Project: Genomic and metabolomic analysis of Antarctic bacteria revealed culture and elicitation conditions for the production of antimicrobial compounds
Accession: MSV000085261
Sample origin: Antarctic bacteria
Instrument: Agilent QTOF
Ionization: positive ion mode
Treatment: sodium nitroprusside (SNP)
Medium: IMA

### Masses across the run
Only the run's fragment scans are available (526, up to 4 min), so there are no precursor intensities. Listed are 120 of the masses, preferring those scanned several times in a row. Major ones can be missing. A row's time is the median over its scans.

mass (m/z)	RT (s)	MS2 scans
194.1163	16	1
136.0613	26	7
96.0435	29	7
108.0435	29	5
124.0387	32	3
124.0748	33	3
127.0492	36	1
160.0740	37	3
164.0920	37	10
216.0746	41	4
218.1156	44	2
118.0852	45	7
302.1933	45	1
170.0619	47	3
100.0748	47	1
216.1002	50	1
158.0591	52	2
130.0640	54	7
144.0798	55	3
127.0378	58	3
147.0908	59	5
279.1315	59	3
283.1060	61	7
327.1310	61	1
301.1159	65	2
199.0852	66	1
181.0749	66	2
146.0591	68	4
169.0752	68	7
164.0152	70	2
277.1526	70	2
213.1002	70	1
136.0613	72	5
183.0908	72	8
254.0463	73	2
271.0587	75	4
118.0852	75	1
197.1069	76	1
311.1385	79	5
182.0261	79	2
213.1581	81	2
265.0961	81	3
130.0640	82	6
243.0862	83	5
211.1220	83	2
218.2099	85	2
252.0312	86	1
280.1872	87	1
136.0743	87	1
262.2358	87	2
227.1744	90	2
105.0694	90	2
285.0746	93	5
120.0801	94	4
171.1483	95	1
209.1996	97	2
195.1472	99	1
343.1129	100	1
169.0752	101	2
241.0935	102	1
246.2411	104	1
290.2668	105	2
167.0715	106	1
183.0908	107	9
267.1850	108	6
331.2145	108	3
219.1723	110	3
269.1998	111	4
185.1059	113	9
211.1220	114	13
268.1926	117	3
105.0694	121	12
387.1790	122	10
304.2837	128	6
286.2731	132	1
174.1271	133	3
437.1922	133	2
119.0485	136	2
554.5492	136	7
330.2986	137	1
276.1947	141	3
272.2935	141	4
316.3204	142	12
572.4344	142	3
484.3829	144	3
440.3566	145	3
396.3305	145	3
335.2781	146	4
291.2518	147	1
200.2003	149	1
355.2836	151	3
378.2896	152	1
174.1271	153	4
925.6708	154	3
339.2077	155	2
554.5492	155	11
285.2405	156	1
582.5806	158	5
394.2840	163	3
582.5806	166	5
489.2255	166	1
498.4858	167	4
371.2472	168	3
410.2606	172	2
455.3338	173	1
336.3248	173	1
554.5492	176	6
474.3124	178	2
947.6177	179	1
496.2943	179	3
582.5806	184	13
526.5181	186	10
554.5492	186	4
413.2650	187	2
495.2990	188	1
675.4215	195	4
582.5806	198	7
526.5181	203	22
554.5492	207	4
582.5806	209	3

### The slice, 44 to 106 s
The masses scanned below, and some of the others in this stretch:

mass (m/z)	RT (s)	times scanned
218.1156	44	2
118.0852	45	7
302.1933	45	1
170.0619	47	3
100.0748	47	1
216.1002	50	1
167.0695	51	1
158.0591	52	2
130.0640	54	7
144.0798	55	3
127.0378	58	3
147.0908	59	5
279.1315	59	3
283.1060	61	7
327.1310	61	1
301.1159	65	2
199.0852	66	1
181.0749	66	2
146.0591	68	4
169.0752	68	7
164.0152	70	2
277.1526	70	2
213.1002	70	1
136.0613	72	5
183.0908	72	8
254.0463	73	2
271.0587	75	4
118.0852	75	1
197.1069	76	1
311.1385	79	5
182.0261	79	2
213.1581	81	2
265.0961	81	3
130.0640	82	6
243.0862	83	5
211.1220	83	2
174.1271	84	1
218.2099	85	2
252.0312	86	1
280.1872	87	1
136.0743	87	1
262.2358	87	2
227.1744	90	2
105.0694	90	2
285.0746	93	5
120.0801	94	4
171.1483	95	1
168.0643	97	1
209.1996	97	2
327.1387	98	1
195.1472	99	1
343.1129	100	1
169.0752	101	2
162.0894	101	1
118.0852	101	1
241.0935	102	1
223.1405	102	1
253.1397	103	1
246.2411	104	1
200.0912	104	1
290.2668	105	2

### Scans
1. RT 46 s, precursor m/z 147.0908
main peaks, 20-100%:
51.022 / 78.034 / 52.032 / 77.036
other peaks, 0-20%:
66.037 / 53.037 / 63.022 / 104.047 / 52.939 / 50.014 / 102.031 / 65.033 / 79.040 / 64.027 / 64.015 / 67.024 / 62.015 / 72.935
Tentatively Dimethylbenzimidazole, Cc1cc2nc[nH]c2cc1C (C9H10N2, [M+H]+). (p = 0.51).
Fragment ions:
- 51.022 = C4H3+ loss of C5H8N2
- 63.022 = C5H3+ loss of C4H8N2
- 78.034 = C5H4N+ loss of C4H7N
Chance of each structure for C9H10N2 [M+H]+:
- Dimethylbenzimidazole, Cc1cc2nc[nH]c2cc1C: 0.51
- 1,3-Dimethylpyrrolo[1,2-a]pyrazine, Cc1cn2cccc2c(C)n1: 0.06
- 3,4-Dimethylpyrrolo[1,2-a]pyrazine, Cc1ncc2cccn2c1C: 0.05
- other: 0.38

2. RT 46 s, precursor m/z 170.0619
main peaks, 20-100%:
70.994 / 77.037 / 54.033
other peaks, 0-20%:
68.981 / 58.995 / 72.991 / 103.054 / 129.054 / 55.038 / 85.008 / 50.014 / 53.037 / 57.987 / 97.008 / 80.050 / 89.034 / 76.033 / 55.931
Ion C8H12NOS+, likely [M+H]+ of C8H11NOS; structure open. (p = 0.72).
Fragment ions:
- 53.037 = C4H5+
- 54.033 = C3H4N+
- 58.995 = C2H3S+
- 70.994 = C3H3S+ loss of C5H9NO
- 77.037 = C6H5+ loss of C2H7NOS
- 80.050 = C5H6N+ loss of C3H6OS
- 103.054 = C8H7+

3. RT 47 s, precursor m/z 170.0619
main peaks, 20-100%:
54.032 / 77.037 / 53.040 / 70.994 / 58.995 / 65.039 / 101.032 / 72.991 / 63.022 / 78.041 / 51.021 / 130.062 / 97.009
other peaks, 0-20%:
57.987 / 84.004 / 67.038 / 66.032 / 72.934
Ion C8H12NOS+, likely [M+H]+ of C8H11NOS; structure open. (p = 0.72).
Fragment ions:
- 51.021 = C4H3+
- 53.040 = C4H5+
- 54.032 = C3H4N+
- 58.995 = C2H3S+
- 63.022 = C5H3+
- 65.039 = C5H5+
- 66.032 = C4H4N+
- 70.994 = C3H3S+ loss of C5H9NO
- 77.037 = C6H5+ loss of C2H7NOS
- 97.009 = C5H5S+ loss of C3H7NO

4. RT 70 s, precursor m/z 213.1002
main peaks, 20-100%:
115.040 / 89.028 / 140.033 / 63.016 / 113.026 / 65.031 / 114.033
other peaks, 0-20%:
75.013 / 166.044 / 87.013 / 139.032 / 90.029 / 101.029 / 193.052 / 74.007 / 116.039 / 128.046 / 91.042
Tentative composition C13H13N2O+. A better scan would help confirm this. Much of the strong signal is not assigned to this ion.

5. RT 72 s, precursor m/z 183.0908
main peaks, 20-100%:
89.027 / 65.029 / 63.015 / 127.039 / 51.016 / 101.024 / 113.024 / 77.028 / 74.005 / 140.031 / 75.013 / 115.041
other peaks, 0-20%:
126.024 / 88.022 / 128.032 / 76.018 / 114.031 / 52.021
Composition C12H11N2+; not identified further. A better scan would help confirm this. Much of the strong signal is not assigned to this ion.

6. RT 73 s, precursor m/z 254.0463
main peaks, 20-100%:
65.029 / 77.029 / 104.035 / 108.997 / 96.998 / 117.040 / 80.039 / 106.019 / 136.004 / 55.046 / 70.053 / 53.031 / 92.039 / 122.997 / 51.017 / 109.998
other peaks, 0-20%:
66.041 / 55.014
No confident match or formula.

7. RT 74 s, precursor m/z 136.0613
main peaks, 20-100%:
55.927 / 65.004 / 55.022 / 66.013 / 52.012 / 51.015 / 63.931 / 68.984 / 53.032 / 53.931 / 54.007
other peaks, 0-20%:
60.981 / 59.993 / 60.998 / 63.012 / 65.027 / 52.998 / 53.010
Tentative composition C5H6N5+. A better scan would help confirm this. Much of the strong signal is not assigned to this ion.

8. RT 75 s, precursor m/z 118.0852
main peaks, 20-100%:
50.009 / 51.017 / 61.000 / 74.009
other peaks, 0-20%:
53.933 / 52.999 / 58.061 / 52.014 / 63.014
Composition C5H12NO2+; not identified further. A better scan would help confirm this. Much of the strong signal is not assigned to this ion.

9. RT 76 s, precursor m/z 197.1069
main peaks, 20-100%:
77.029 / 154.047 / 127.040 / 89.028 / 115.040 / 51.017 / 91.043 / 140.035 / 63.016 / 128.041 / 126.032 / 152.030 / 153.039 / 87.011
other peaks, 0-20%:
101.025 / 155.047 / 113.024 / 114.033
Tentative composition C13H13N2+. A better scan would help confirm this. Much of the strong signal is not assigned to this ion.

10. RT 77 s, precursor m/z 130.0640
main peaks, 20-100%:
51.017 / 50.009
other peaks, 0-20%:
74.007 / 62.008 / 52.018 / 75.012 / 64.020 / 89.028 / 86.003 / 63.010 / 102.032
Tentative composition C9H8N+. Much of the strong signal is not assigned to this ion.

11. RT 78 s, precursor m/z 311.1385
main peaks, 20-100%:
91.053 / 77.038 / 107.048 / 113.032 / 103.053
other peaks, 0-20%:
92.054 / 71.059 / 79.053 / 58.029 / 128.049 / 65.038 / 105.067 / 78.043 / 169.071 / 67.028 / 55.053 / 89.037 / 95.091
[M+H]+ of C18H18N2O3; a weak lead is cyclo(L-Tyr-Phe), O=C1NC(Cc2ccc(O)cc2)C(=O)NC1Cc1ccccc1 or something close to it. (p = 0.50). Likely class: Carboxylic acids and derivatives.
Fragment ions:
- 55.053 = C4H7+
- 58.029 = C2H4NO+
- 65.038 = C5H5+
- 67.028 = C3H3N2+
- 71.059 = C3H7N2+
- 77.038 = C6H5+
- 79.053 = C6H7+
- 89.037 = C7H5+
- 91.053 = C7H7+
- 103.053 = C8H7+
- 105.067 = C3H9N2O2+
- 107.048 = C7H7O+
- 128.049 = C9H6N+
Chance of each structure for C18H18N2O3 [M+H]+:
- cyclo(L-Tyr-Phe), O=C1NC(Cc2ccc(O)cc2)C(=O)NC1Cc1ccccc1: 0.33
- other: 0.67

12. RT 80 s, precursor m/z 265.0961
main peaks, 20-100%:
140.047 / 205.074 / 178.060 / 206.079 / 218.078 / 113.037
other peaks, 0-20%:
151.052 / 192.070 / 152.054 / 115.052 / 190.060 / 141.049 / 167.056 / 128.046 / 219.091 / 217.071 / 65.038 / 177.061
Tentative composition C16H13N2O2+. A better scan would help confirm this. Much of the strong signal is not assigned to this ion.

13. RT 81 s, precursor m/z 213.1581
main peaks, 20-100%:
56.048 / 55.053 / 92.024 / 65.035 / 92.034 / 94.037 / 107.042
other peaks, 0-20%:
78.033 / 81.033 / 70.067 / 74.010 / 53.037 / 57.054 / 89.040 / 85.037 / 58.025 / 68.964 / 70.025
Composition C11H21N2O2+; not identified further. A better scan would help confirm this. (p = 0.97).
Fragment ions:
- 53.037 = C4H5+
- 55.053 = C4H7+
- 56.048 = C3H6N+
- 78.033 = C5H4N+
- 81.033 = C5H5O+

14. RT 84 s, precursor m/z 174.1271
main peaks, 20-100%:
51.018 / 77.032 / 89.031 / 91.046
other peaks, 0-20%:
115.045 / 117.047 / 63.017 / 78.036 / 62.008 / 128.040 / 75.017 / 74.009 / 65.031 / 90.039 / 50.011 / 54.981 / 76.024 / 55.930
Tentative composition C12H16N+. A better scan would help confirm this. Much of the strong signal is not assigned to this ion.

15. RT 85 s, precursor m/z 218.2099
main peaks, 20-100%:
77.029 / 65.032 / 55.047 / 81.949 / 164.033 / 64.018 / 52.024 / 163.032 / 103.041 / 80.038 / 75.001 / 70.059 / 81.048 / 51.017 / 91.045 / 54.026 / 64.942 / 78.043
Tentative composition C12H28NO2+. A better scan would help confirm this. Much of the strong signal is not assigned to this ion.

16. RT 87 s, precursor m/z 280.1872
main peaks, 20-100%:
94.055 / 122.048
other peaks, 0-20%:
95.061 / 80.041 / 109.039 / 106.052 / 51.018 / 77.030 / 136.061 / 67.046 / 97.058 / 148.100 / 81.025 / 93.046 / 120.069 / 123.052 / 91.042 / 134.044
Tentative composition C16H26NO3+. A better scan would help confirm this. Much of the strong signal is not assigned to this ion.

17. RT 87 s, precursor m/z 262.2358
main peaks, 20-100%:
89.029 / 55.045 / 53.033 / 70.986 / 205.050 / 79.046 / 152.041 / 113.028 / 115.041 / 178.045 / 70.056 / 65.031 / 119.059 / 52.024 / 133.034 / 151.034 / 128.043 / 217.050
Tentative composition C14H32NO3+. A better scan would help confirm this. Much of the strong signal is not assigned to this ion.

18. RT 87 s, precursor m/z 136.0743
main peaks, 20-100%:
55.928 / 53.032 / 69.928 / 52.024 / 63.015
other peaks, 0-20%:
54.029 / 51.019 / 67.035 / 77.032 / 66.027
Composition C8H10NO+; not identified further. A better scan would help confirm this. Much of the strong signal is not assigned to this ion.

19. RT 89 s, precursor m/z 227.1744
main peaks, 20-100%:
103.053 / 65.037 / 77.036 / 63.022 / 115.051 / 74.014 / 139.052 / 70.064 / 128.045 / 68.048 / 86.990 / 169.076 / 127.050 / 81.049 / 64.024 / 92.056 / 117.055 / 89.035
Tentative composition C12H23N2O2+. A better scan would help confirm this. (p = 0.71).
Fragment ions:
- 63.022 = C5H3+
- 68.048 = C4H6N+
- 70.064 = C4H8N+
- 89.035 = C2H5N2O2+
- 103.053 = C8H7+
- 115.051 = C4H7N2O2+
- 127.050 = C5H7N2O2+
Chance of each structure for C12H22N2O2 [M+H]+:
- 1-N,2-N-bis(prop-2-enoxy)cyclohexane-1,2-diamine, C=CCONC1CCCCC1NOCC=C: 0.10
- CC(=NOCC(O)CNC(C)(C)C)C1C=C1 (in silico): 0.08
- other: 0.82

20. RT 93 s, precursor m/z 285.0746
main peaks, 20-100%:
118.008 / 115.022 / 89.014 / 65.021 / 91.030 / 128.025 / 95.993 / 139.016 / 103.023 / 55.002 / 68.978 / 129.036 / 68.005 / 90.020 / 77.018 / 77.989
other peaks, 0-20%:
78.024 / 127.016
Composition C16H13O5+; not identified further. A better scan would help confirm this. Much of the strong signal is not assigned to this ion.

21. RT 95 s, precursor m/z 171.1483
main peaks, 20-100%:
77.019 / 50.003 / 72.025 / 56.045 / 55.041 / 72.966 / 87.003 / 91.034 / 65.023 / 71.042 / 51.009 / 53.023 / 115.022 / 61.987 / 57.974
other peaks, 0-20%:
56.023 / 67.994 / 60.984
Tentative composition C9H19N2O+. A better scan would help confirm this. Much of the strong signal is not assigned to this ion.

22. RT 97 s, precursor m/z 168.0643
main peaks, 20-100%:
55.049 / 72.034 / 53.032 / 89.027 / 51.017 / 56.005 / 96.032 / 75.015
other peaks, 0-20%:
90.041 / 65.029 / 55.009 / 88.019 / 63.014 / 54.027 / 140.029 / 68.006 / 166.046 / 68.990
Tentative composition C8H10NO3+. A better scan would help confirm this. Much of the strong signal is not assigned to this ion.

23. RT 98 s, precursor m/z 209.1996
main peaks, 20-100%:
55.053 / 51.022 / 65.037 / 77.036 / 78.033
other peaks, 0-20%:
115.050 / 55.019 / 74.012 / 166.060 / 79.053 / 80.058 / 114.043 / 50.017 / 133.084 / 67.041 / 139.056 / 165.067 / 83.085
Composition C13H25N2+; not identified further. A better scan would help confirm this. (p = 0.96).
Fragment ions:
- 51.022 = C4H3+
- 55.053 = C4H7+
- 65.037 = C5H5+
- 78.033 = C5H4N+
- 79.053 = C6H7+
- 83.085 = C6H11+
Chance of each structure for C13H24N2 [M+H]+:
- N,N'-dicyclohexylmethanimidamide, C(=NC1CCCCC1)NC1CCCCC1: 0.13
- other: 0.87

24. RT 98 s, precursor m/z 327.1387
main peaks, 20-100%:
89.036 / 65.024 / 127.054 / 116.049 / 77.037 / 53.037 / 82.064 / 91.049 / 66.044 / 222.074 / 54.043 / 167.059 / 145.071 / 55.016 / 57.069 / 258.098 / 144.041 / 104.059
By mass alone: 127.054 C10H7+, 57.069 C4H9+, 55.016 C3H3O+. Ranked ion formulas (unconfirmed): C11H23N2O9+, score 0.11.

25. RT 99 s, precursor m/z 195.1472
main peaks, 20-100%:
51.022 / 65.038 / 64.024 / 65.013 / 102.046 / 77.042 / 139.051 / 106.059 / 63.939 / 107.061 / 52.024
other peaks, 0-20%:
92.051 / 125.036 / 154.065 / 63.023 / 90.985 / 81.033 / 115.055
Tentative composition C11H19N2O+. A better scan would help confirm this. Much of the strong signal is not assigned to this ion.

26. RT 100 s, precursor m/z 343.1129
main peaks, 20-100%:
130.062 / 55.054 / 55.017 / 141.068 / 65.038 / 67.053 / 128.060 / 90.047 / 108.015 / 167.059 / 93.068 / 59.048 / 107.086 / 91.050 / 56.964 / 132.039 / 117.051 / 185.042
Ion C17H20NaO6+, likely [M+Na]+ of C17H20O6; structure open. Another ion of the same compound would help confirm this. (p = 0.80).
Fragment ions:
- 55.017 = C3H3O+
- 55.054 = C4H7+
- 59.048 = C3H7O+
- 65.038 = C5H5+
- 107.086 = C8H11+

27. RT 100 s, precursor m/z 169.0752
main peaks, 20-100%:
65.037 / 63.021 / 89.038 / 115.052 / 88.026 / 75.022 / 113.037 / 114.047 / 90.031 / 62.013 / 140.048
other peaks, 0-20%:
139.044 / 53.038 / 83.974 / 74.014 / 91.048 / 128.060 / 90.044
Tentatively Norharman, c1ccc2c(c1)[nH]c1cnccc12 (C11H8N2, [M+H]+). (p = 0.51).
Fragment ions:
- 53.038 = C4H5+
- 63.021 = C5H3+
- 65.037 = C5H5+
- 89.038 = C7H5+ loss of C4H4N2
- 113.037 = C9H5+ loss of C2H4N2
- 140.048 = C10H6N+ loss of CH3N
Chance of each structure for C11H8N2 [M+H]+:
- Norharman, c1ccc2c(c1)[nH]c1cnccc12: 0.51
- C1=Cc2c[nH]c3cccc(c23)C=N1: 0.04
- other: 0.45

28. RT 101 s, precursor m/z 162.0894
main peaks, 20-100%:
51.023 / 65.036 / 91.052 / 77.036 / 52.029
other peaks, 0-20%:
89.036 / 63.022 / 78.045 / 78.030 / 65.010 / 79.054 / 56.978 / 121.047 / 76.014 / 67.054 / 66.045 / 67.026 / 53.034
Composition C10H12NO+; not identified further. A better scan would help confirm this. (p = 0.92).
Fragment ions:
- 51.023 = C4H3+
- 63.022 = C5H3+ loss of C5H9NO
- 67.054 = C5H7+ loss of C5H5NO
- 79.054 = C6H7+ loss of C4H5NO

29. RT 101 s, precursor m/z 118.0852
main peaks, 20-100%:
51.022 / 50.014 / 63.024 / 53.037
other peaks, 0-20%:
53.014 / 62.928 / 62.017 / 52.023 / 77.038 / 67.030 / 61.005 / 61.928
Tentative composition C5H12NO2+. (p = 0.67).
Fragment ions:
- 51.022 = C4H3+
- 53.037 = C4H5+

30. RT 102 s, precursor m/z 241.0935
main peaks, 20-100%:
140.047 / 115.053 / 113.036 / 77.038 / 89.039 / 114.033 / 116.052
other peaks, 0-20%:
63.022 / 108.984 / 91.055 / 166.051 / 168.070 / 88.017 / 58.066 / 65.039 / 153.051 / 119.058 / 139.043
By mass alone: 89.039 C7H5+, 65.039 C5H5+, 58.066 C3H8N+.

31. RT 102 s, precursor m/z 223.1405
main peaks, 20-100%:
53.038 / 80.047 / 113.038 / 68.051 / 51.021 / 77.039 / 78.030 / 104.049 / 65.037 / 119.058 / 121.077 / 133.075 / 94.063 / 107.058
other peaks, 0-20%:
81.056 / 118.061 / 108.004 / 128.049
No annotation.

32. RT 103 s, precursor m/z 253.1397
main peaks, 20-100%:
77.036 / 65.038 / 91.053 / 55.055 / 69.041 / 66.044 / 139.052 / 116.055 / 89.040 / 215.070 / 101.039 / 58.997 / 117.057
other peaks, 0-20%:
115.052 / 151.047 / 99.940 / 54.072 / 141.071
By mass alone: 55.055 C4H7+.

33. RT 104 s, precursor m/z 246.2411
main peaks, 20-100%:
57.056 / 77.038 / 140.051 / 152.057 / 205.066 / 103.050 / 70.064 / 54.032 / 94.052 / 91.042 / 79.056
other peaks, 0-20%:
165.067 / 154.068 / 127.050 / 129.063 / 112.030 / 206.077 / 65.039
Tentative composition C14H32NO2+. A better scan would help confirm this. Much of the strong signal is not assigned to this ion.

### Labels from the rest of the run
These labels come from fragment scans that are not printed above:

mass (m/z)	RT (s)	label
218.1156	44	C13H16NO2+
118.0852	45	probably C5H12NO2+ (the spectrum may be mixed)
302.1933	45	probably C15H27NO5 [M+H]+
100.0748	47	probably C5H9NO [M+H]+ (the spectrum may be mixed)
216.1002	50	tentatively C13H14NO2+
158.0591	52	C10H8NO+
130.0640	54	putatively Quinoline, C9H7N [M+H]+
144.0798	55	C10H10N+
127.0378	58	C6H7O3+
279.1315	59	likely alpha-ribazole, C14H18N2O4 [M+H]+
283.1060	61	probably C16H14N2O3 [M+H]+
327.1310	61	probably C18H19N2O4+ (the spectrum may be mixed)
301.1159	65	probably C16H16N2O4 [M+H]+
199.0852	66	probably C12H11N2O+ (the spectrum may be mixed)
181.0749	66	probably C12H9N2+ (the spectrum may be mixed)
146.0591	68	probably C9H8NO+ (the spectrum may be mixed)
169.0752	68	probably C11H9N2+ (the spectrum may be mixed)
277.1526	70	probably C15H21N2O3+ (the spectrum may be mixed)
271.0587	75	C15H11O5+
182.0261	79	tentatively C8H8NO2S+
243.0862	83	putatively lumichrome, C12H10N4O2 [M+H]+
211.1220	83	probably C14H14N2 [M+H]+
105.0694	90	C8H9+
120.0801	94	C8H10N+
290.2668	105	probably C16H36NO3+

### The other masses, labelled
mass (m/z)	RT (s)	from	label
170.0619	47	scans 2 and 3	probably C8H11NOS [M+H]+
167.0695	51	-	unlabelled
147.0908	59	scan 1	tentatively Dimethylbenzimidazole, C9H10N2 [M+H]+
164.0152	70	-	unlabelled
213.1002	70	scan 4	tentatively C13H13N2O+ (the spectrum may be mixed)
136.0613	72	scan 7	tentatively C5H6N5+ (the spectrum may be mixed)
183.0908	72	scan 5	probably C12H11N2+ (the spectrum may be mixed)
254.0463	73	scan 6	unlabelled
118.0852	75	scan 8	probably C5H12NO2+ (the spectrum may be mixed)
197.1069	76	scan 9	tentatively C13H13N2+ (the spectrum may be mixed)
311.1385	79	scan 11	tentatively cyclo(L-Tyr-Phe) or an isomer, C18H18N2O3 [M+H]+
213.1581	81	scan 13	probably C11H21N2O2+
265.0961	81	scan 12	tentatively C16H13N2O2+ (the spectrum may be mixed)
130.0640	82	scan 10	tentatively C9H8N+ (the spectrum may be mixed)
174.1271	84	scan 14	tentatively C12H16N+ (the spectrum may be mixed)
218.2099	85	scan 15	tentatively C12H28NO2+ (the spectrum may be mixed)
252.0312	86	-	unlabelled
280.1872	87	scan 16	tentatively C16H26NO3+ (the spectrum may be mixed)
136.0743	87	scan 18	probably C8H10NO+ (the spectrum may be mixed)
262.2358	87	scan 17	tentatively C14H32NO3+ (the spectrum may be mixed)
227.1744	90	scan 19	tentatively C12H23N2O2+
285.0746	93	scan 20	probably C16H13O5+ (the spectrum may be mixed)
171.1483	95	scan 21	tentatively C9H19N2O+ (the spectrum may be mixed)
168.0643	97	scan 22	tentatively C8H10NO3+ (the spectrum may be mixed)
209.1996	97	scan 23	probably C13H25N2+
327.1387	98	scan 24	unlabelled
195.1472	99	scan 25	tentatively C11H19N2O+ (the spectrum may be mixed)
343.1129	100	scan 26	probably C17H20O6 [M+Na]+
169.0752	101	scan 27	tentatively Norharman, C11H8N2 [M+H]+
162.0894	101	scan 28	probably C10H12NO+
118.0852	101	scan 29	tentatively C5H12NO2+
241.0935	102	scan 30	unlabelled
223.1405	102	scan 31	unlabelled
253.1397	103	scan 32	unlabelled
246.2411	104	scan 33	tentatively C14H32NO2+ (the spectrum may be mixed)
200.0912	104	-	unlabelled